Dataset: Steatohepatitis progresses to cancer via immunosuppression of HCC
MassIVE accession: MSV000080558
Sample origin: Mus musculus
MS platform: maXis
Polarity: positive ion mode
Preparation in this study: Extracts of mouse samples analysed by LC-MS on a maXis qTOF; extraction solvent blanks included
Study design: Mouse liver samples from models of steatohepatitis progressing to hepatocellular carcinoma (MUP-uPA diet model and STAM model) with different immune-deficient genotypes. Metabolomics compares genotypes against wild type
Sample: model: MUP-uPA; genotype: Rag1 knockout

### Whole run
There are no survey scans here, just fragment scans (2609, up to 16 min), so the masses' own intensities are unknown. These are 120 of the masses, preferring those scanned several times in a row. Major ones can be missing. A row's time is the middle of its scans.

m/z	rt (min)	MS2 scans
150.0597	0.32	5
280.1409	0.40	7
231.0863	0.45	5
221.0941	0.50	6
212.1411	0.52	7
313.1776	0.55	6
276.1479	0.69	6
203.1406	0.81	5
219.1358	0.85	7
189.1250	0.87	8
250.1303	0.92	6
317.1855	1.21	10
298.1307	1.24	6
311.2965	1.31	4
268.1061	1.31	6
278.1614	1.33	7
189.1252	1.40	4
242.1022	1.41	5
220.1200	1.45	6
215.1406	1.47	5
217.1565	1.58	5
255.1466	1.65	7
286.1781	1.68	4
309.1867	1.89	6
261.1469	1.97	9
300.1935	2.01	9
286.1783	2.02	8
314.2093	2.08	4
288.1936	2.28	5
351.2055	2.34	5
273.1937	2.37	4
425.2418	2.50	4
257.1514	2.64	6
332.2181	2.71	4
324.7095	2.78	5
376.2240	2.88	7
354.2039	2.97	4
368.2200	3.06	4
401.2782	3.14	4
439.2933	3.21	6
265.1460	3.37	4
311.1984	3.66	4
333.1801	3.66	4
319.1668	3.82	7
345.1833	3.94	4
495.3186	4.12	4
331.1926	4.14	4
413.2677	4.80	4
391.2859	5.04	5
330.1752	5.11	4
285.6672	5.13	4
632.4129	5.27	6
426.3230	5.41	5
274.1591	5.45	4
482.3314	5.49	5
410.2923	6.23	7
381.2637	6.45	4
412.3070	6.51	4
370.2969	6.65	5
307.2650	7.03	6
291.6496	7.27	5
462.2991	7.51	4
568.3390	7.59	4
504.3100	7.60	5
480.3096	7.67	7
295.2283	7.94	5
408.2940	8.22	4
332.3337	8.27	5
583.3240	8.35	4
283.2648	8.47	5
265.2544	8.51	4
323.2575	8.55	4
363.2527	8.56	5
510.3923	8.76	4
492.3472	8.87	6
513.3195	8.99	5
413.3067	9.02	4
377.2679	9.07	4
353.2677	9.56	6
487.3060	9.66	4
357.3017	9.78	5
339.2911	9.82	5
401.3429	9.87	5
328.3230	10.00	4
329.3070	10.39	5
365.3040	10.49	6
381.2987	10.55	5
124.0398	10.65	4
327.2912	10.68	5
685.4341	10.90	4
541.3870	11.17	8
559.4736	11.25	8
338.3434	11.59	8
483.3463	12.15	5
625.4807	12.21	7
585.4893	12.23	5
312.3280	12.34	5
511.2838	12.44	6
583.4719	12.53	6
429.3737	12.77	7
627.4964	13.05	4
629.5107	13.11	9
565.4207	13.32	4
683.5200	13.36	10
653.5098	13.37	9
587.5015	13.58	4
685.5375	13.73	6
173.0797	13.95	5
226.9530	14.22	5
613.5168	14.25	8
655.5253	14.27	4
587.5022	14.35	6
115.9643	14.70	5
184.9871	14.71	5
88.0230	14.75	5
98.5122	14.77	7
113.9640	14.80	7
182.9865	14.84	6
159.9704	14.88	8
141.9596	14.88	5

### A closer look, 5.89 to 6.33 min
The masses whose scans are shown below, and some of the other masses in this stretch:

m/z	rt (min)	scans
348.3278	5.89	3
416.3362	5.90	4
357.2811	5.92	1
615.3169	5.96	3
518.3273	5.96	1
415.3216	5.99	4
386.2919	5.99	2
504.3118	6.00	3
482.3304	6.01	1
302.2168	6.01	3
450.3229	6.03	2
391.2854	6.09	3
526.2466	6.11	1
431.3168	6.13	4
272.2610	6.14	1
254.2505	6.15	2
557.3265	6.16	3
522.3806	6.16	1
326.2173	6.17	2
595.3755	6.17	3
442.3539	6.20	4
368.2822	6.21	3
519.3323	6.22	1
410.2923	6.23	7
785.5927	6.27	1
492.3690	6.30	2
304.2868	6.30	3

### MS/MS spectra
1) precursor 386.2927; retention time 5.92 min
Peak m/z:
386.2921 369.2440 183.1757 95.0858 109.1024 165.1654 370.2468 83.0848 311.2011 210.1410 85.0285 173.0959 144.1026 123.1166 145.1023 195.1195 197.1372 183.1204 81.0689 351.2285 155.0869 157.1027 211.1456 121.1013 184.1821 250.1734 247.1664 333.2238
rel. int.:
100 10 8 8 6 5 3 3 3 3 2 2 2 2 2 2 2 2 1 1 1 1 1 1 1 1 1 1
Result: Tentative composition C21H40NO5+. A better scan would help confirm this. Confidence 0.83.
Peak assignments: 81.0689: C6H9+; 83.0848: C6H11+; 85.0285: C4H5O2+; 95.0858: C7H11+; 109.1024: C8H13+; 121.1013: C9H13+; 123.1166: C9H15+; 144.1026: C7H14NO2+; 145.1023: C11H13+; 155.0869: C12H11+; 157.1027: C12H13+; 165.1654: C12H21+; 173.0959: C12H13O+; 183.1757: C12H23O+; 195.1195: C15H15+; 386.2921: C21H40NO5+ precursor
Possible structures for C21H36O5 [M+NH4]+ (probability): 0.18 Carboprost, CCCCCC(C)(O)C=CC1C(O)CC(O)C1CC=CCCCC(=O)O; 0.82 something else

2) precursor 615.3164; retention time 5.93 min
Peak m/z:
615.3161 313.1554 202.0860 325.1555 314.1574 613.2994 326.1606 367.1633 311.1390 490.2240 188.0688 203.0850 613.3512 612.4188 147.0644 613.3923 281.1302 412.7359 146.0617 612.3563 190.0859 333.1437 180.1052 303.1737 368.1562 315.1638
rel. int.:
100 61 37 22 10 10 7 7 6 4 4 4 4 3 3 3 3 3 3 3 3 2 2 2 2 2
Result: Likely formula C33H44N4O6 ([M+Na]+, ion C33H44N4NaO6+). Confidence 0.91. Class: Tetrapyrroles and derivatives.
Peak assignments: 146.0617: C9H8NO+; 615.3161: C33H44N4NaO6+ precursor
Possible structures for C33H44N4O6 [M+Na]+ (probability): 0.27 CCC1=C(C)C(Cc2[nH]c(Cc3[nH]c(CC4NC(=O)C(CC)=C4C)c(C)c3CCC(=O)O)c(CCC(=O)O)c2C)NC1=O; 0.26 Urobilinogen, CCC1=C(C)C(Cc2[nH]c(Cc3[nH]c(CC4NC(=O)C(C)=C4CC)c(C)c3CCC(=O)O)c(CCC(=O)O)c2C)NC1=O; 0.47 something else

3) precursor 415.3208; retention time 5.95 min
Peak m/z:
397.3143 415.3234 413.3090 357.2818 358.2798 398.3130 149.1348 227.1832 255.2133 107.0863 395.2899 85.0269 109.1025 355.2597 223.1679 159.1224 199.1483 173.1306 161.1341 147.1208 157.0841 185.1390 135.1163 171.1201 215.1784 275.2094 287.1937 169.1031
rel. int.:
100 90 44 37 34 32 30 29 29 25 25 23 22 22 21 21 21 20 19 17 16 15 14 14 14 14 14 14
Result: Ion formula C27H43O3+; adduct and structure open.

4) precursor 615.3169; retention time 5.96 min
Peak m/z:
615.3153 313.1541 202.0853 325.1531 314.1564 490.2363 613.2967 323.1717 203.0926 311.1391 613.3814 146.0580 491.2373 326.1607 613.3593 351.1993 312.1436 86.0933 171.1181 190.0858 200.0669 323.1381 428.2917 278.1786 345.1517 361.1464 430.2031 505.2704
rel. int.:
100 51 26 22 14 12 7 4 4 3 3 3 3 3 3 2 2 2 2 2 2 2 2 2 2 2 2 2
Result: Likely formula C33H44N4O6 ([M+Na]+, ion C33H44N4NaO6+). Confidence 0.90. Class: Tetrapyrroles and derivatives.
Peak assignments: 171.1181: C13H15+; 615.3153: C33H44N4NaO6+ precursor
Possible structures for C33H44N4O6 [M+Na]+ (probability): 0.27 CCC1=C(C)C(Cc2[nH]c(Cc3[nH]c(CC4NC(=O)C(CC)=C4C)c(C)c3CCC(=O)O)c(CCC(=O)O)c2C)NC1=O; 0.26 Urobilinogen, CCC1=C(C)C(Cc2[nH]c(Cc3[nH]c(CC4NC(=O)C(C)=C4CC)c(C)c3CCC(=O)O)c(CCC(=O)O)c2C)NC1=O; 0.47 something else

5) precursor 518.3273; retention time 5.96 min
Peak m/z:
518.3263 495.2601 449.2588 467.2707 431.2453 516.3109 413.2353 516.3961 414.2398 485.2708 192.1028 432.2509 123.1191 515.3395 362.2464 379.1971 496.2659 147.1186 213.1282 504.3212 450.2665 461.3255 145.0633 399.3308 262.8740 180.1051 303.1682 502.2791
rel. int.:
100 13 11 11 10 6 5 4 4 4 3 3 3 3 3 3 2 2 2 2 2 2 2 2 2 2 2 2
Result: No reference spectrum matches. No confident formula. Mass differences fit C5H8 to 450.2665. By mass alone: 123.1191 C9H15+.

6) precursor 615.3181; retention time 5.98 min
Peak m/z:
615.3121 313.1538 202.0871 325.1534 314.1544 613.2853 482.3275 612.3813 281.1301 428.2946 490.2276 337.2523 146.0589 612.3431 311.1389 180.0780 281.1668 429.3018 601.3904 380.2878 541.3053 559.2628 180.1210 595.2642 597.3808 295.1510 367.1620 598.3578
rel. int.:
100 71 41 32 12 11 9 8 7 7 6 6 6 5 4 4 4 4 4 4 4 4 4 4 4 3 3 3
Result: [M+Na]+ of C33H44N4O6; best candidate, uncertain: Urobilinogen, CCC1=C(C)C(Cc2[nH]c(Cc3[nH]c(CC4NC(=O)C(C)=C4CC)c(C)c3CCC(=O)O)c(CCC(=O)O)c2C)NC1=O. Confidence 0.68. Class: Tetrapyrroles and derivatives. A better scan would help confirm this.
Peak assignments: 146.0589: C7H9NNaO+; 482.3275: C30H44NO4+; 615.3121: C33H44N4NaO6+ precursor
Possible structures for C33H44N4O6 [M+Na]+ (probability): 0.68 Urobilinogen, CCC1=C(C)C(Cc2[nH]c(Cc3[nH]c(CC4NC(=O)C(C)=C4CC)c(C)c3CCC(=O)O)c(CCC(=O)O)c2C)NC1=O; 0.07 CCC1=C(C)C(Cc2[nH]c(Cc3[nH]c(CC4NC(=O)C(CC)=C4C)c(C)c3CCC(=O)O)c(CCC(=O)O)c2C)NC1=O; 0.25 something else

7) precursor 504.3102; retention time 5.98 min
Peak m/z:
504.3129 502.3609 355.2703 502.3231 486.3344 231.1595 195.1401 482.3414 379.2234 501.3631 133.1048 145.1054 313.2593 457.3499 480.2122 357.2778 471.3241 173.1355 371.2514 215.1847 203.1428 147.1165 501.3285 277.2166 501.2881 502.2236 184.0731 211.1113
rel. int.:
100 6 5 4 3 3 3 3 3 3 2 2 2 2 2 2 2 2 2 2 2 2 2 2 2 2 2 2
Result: Ion formula C27H47NNaO4S+; adduct and structure open. Confidence 0.92. Class: Steroids and steroid derivatives. Another ion of the same compound would help confirm this.
Peak assignments: 133.1048: C7H17S+; 145.1054: C8H17S+; 195.1401: C12H19O2+; 215.1847: C13H27S+; 231.1595: C12H23O4+; 313.2593: C19H37OS+; 504.3129: C27H47NNaO4S+ precursor

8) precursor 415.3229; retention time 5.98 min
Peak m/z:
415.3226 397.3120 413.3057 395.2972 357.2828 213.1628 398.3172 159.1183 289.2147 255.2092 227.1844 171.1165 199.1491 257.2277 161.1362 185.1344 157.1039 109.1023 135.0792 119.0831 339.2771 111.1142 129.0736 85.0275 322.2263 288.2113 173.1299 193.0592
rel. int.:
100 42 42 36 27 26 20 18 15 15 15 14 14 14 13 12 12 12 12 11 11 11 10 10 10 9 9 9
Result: Tentative composition C27H43O3+. Confidence 0.83. Class: Steroids and steroid derivatives.
Peak assignments: 85.0275: C4H5O2+; 109.1023: C8H13+; 157.1039: C12H13+; 159.1183: C12H15+; 171.1165: C13H15+; 185.1344: C14H17+; 199.1491: C15H19+; 213.1628: C16H21+; 255.2092: C19H27+; 257.2277: C19H29+; 289.2147: C19H29O2+; 357.2828: C24H37O2+ loss of C3H6O; 397.3120: C27H41O2+ loss of H2O; 415.3226: C27H43O3+ precursor

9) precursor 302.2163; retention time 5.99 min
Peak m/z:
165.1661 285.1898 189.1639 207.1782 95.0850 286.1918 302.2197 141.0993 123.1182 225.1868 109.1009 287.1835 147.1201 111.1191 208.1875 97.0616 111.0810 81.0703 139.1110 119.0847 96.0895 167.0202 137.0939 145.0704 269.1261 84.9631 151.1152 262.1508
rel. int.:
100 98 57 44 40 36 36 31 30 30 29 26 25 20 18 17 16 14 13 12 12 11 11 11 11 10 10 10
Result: Ion formula C16H32NO2S+; adduct and structure open. Confidence 0.97.
Peak assignments: 81.0703: C6H9+; 95.0850: C7H11+; 109.1009: C8H13+; 111.0810: C7H11O+; 111.1191: C8H15+; 119.0847: C9H11+; 123.1182: C9H15+; 139.1110: C9H15O+; 145.0704: C7H13OS+; 147.1201: C8H19S+; 165.1661: C12H21+; 189.1639: C14H21+; 225.1868: C14H25O2+ loss of C2H7NS; 285.1898: C16H29O2S+ loss of NH3; 302.2197: C16H32NO2S+ precursor

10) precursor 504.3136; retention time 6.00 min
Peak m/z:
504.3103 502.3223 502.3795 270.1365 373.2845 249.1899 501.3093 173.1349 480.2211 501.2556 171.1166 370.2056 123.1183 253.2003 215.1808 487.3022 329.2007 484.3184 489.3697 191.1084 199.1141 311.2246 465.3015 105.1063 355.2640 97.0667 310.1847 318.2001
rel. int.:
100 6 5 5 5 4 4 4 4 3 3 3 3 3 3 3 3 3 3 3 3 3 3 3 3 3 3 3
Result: Ion formula C27H47NNaO4S+; adduct and structure open. Confidence 0.98. Class: Steroids and steroid derivatives. Another ion of the same compound would help confirm this.
Peak assignments: 97.0667: C6H9O+; 123.1183: C9H15+; 191.1084: C12H15O2+; 215.1808: C16H23+; 249.1899: C13H29O2S+; 504.3103: C27H47NNaO4S+ precursor

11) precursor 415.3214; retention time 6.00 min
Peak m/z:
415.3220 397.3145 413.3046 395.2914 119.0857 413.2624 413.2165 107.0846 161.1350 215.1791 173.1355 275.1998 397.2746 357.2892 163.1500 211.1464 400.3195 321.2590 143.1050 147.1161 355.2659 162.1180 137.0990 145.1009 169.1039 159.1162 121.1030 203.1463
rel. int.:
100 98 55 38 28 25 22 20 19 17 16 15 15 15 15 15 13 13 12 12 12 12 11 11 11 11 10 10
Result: Tentative composition C27H43O3+. Confidence 0.86.
Peak assignments: 107.0846: C8H11+; 119.0857: C9H11+; 121.1030: C9H13+; 145.1009: C11H13+; 147.1161: C11H15+; 159.1162: C12H15+; 161.1350: C12H17+; 163.1500: C12H19+; 169.1039: C13H13+; 173.1355: C13H17+; 203.1463: C14H19O+; 215.1791: C16H23+; 275.1998: C18H27O2+; 321.2590: C24H33+; 355.2659: C24H35O2+ loss of C3H8O; 397.3145: C27H41O2+ loss of H2O; 415.3220: C27H43O3+ precursor

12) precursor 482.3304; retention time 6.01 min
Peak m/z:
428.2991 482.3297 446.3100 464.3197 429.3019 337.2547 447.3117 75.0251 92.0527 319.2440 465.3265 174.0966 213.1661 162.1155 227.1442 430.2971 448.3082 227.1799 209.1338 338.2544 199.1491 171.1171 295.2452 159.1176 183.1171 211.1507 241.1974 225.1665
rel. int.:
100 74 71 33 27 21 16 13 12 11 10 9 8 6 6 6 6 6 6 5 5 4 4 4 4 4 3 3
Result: [M+H]+ of C27H47NO4S; a weak lead is CSCCNC(=O)CCC(C)C1CCC2C3C(O)CC4CC(O)CCC4(C)C3CC(O)C12C or something close to it. Confidence 0.52. Class: Steroids and steroid derivatives.
Peak assignments: 92.0527: C3H10NS+; 171.1171: C13H15+; 174.0966: C8H16NOS+; 199.1491: C15H19+; 209.1338: C16H17+; 227.1442: C16H19O+; 227.1799: C17H23+; 295.2452: C19H35S+; 338.2544: C20H36NOS+; 428.2991: C27H42NOS+ loss of 3 H2O; 430.2971: C23H44NO4S+ loss of C4H4; 446.3100: C27H44NO2S+ loss of 2 H2O; 464.3197: C27H46NO3S+ loss of H2O; 482.3297: C27H48NO4S+ precursor
Possible structures for C27H47NO4S [M+H]+ (probability): 0.41 CSCCNC(=O)CCC(C)C1CCC2C3C(O)CC4CC(O)CCC4(C)C3CC(O)C12C; 0.12 CSCCNC(=O)CCC(C)C1CCC2C3C(O)C(O)C4CC(O)CCC4(C)C3CCC12C; 0.47 something else

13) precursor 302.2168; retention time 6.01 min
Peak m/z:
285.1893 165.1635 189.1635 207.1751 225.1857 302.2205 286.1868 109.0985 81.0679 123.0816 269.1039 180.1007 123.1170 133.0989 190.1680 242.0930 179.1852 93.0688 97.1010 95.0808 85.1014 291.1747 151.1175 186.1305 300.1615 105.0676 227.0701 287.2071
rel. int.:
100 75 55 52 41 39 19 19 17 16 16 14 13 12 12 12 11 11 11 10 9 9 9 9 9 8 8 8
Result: Tentative composition C16H32NO2S+. A better scan would help confirm this. Confidence 0.78.
Peak assignments: 85.1014: C6H13+; 93.0688: C7H9+; 97.1010: C7H13+; 123.0816: C8H11O+; 123.1170: C9H15+; 165.1635: C12H21+; 186.1305: C10H20NS+; 189.1635: C14H21+; 207.1751: C14H23O+; 225.1857: C14H25O2+ loss of C2H7NS; 285.1893: C16H29O2S+ loss of NH3; 286.1868: C15H28NO2S+ loss of CH4

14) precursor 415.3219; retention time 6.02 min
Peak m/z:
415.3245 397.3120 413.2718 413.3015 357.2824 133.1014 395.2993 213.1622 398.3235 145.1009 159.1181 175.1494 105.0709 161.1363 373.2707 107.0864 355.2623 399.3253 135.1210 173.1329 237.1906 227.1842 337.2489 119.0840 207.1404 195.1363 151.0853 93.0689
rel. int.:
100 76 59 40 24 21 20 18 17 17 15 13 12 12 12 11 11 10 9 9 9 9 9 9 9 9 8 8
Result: Ion formula C27H43O3+; adduct and structure open. Confidence 0.95. Class: Steroids and steroid derivatives.
Peak assignments: 93.0689: C7H9+; 105.0709: C8H9+; 107.0864: C8H11+; 133.1014: C10H13+; 145.1009: C11H13+; 159.1181: C12H15+; 173.1329: C13H17+; 175.1494: C13H19+; 207.1404: C13H19O2+; 355.2623: C24H35O2+ loss of C3H8O; 357.2824: C24H37O2+ loss of C3H6O; 397.3120: C27H41O2+ loss of H2O; 415.3245: C27H43O3+ precursor

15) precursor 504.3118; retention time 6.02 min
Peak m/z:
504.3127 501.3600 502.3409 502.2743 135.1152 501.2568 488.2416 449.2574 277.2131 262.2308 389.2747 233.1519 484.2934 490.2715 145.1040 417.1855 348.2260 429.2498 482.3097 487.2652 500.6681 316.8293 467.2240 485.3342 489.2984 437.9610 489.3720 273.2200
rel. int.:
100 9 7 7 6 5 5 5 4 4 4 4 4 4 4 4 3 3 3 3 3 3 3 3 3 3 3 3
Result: Elutes with scan 12, and the two masses fit one molecule, C27H47NO4S, as [M+H]+ there and [M+Na]+ here. That would make the ion C27H47NNaO4S+.

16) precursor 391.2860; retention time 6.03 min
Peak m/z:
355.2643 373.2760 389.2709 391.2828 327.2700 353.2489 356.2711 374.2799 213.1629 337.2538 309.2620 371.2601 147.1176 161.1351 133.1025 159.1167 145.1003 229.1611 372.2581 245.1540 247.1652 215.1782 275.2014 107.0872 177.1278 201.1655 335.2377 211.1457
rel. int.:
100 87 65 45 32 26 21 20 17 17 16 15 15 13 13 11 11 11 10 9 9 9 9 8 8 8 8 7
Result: Ion formula C24H39O4+; adduct and structure open. Confidence 1.00. Class: Steroids and steroid derivatives.
Peak assignments: 107.0872: C8H11+; 133.1025: C10H13+; 145.1003: C11H13+; 147.1176: C11H15+; 159.1167: C12H15+; 161.1351: C12H17+; 177.1278: C12H17O+; 201.1655: C15H21+; 213.1629: C16H21+; 215.1782: C16H23+; 229.1611: C16H21O+; 245.1540: C16H21O2+; 275.2014: C18H27O2+; 309.2620: C23H33+; 327.2700: C23H35O+ loss of CH2O2 + H2O; 337.2538: C24H33O+ loss of 3 H2O; 355.2643: C24H35O2+ loss of 2 H2O; 373.2760: C24H37O3+ loss of H2O; 391.2828: C24H39O4+ precursor

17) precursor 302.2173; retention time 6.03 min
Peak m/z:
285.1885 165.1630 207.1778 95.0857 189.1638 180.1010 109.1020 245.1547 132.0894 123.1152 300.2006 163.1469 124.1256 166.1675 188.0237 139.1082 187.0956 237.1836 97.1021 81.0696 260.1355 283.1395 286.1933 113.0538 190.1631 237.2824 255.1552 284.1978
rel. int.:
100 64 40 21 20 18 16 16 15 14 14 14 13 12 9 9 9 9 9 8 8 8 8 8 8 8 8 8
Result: Tentative composition C16H32NO2S+. A better scan would help confirm this. Confidence 0.77.
Peak assignments: 81.0696: C6H9+; 95.0857: C7H11+; 97.1021: C7H13+; 109.1020: C8H13+; 165.1630: C12H21+; 189.1638: C14H21+; 190.1631: C10H24NS+; 207.1778: C14H23O+; 237.1836: C15H25O2+; 285.1885: C16H29O2S+ loss of NH3

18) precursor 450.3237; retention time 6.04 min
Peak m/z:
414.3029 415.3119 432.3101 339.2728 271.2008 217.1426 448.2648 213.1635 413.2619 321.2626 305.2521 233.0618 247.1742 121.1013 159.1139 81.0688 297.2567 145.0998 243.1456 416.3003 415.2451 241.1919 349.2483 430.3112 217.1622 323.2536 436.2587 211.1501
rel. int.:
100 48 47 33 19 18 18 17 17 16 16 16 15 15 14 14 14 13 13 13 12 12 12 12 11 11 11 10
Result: [M+H]+ of C26H43NO5: glycodeoxycholic acid, CC(CCC(=O)NCC(=O)O)C1CCC2C3CCC4CC(O)CCC4(C)C3CC(O)C12C, or an isomer much like it. Confidence 0.93. Class: Steroids and steroid derivatives.
Peak assignments: 81.0688: C6H9+; 121.1013: C9H13+; 211.1501: C16H19+; 213.1635: C16H21+; 217.1426: C11H21O4+; 217.1622: C15H21O+; 297.2567: C22H33+; 305.2521: C20H33O2+; 339.2728: C24H35O+; 414.3029: C26H40NO3+ loss of 2 H2O; 432.3101: C26H42NO4+ loss of H2O
Possible structures for C26H43NO5 [M+H]+ (probability): 0.46 glycodeoxycholic acid, CC(CCC(=O)NCC(=O)O)C1CCC2C3CCC4CC(O)CCC4(C)C3CC(O)C12C; 0.07 Glycoursodeoxycholic acid, CC(CCC(=O)NCC(=O)O)C1CCC2C3C(O)CC4CC(O)CCC4(C)C3CCC12C; 0.06 Glycohyodeoxycholic acid, CC(CCC(=O)NCC(=O)O)C1CCC2C3CC(O)C4CC(O)CCC4(C)C3CCC12C; 0.04 CC(CCC(=O)NCC(=O)O)C1CCC2C3C(O)CC4CCCCC4(C)C3CC(O)C12C (in silico); 0.37 something else

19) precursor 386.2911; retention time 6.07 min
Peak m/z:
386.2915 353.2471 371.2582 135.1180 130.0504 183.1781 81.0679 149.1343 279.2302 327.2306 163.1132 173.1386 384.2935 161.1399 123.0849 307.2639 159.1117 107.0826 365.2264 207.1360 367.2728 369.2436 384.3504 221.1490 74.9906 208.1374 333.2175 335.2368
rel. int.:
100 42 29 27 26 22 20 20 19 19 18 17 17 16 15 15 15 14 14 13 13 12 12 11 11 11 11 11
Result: Tentative composition C21H40NO5+. A better scan would help confirm this. Some main peaks are unassigned, so the spectrum may be mixed.

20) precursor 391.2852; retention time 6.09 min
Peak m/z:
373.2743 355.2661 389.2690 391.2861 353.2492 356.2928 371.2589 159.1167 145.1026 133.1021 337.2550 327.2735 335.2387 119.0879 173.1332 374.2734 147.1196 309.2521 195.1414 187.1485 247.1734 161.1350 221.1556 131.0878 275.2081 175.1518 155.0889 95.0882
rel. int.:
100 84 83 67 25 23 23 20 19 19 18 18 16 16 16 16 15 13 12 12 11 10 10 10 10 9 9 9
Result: Ion formula C24H39O4+; adduct and structure open. Confidence 1.00. Class: Steroids and steroid derivatives.
Peak assignments: 119.0879: C9H11+; 131.0878: C10H11+; 133.1021: C10H13+; 145.1026: C11H13+; 147.1196: C11H15+; 159.1167: C12H15+; 161.1350: C12H17+; 173.1332: C13H17+; 187.1485: C14H19+; 195.1414: C12H19O2+; 221.1556: C14H21O2+; 247.1734: C16H23O2+; 327.2735: C23H35O+ loss of CH2O2 + H2O; 337.2550: C24H33O+ loss of 3 H2O; 355.2661: C24H35O2+ loss of 2 H2O; 373.2743: C24H37O3+ loss of H2O; 391.2861: C24H39O4+ precursor

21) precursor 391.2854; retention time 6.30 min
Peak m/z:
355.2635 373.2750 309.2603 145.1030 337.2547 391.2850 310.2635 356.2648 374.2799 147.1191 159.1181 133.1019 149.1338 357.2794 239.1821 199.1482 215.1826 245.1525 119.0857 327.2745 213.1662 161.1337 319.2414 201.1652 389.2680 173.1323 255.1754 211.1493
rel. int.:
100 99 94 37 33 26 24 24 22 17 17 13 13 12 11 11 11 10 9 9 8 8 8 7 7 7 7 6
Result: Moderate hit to 12-Ketolithocholic acid, CC(CCC(=O)O)C1CCC2C3CCC4CC(O)CCC4(C)C3CC(=O)C12C; C24H38O4 as [M+H]+. The formula is firmer than the structure. Belongs to Steroids and steroid derivatives.
Peak assignments: 119.0857: C9H11+; 133.1019: C10H13+; 145.1030: C11H13+; 147.1191: C11H15+; 149.1338: C11H17+; 159.1181: C12H15+; 161.1337: C12H17+; 173.1323: C13H17+; 199.1482: C15H19+; 201.1652: C15H21+; 213.1662: C16H21+; 215.1826: C16H23+; 245.1525: C16H21O2+; 309.2603: C23H33+; 319.2414: C24H31+; 337.2547: C24H33O+ loss of 3 H2O; 355.2635: C24H35O2+ loss of 2 H2O; 373.2750: C24H37O3+ loss of H2O; 391.2850: C24H39O4+ precursor

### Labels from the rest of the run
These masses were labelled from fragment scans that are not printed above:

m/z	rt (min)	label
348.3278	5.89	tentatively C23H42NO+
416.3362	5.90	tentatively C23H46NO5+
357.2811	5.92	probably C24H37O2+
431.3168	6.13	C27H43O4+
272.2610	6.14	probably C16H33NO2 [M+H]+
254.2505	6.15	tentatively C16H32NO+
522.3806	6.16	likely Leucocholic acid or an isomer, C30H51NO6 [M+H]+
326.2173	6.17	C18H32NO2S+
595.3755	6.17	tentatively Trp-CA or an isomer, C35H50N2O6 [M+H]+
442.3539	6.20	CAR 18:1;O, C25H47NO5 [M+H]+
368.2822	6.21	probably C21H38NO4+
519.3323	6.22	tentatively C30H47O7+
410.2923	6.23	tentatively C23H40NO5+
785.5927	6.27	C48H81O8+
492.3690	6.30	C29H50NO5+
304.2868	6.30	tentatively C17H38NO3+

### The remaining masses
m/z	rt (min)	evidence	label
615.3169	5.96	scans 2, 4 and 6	tentatively Urobilinogen, C33H44N4O6 [M+Na]+
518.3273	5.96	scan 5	not assigned
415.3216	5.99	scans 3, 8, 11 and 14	probably C27H43O3+
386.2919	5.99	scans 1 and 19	tentatively C21H40NO5+
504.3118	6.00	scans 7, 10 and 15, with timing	probably [M+Na]+ of the molecule that gives 482.3304 (C27H47NO4S)
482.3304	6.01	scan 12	tentatively CSCCNC(=O)CCC(C)C1CCC2C3C(O)CC4CC(O)CCC4(C)C3CC(O)C12C or an isomer, C27H47NO4S [M+H]+
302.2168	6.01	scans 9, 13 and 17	C16H32NO2S+
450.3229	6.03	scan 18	glycodeoxycholic acid or an isomer, C26H43NO5 [M+H]+
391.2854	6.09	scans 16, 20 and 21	tentatively 12-Ketolithocholic acid or an isomer, C24H38O4 [M+H]+
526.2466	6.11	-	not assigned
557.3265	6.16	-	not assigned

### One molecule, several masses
- At 6.01 min, 2 masses probably come from one molecule, tentatively CSCCNC(=O)CCC(C)C1CCC2C3C(O)CC4CC(O)CCC4(C)C3CC(O)C12C or an isomer (C27H47NO4S): 482.3304 [M+H]+ and 504.3118 [M+Na]+.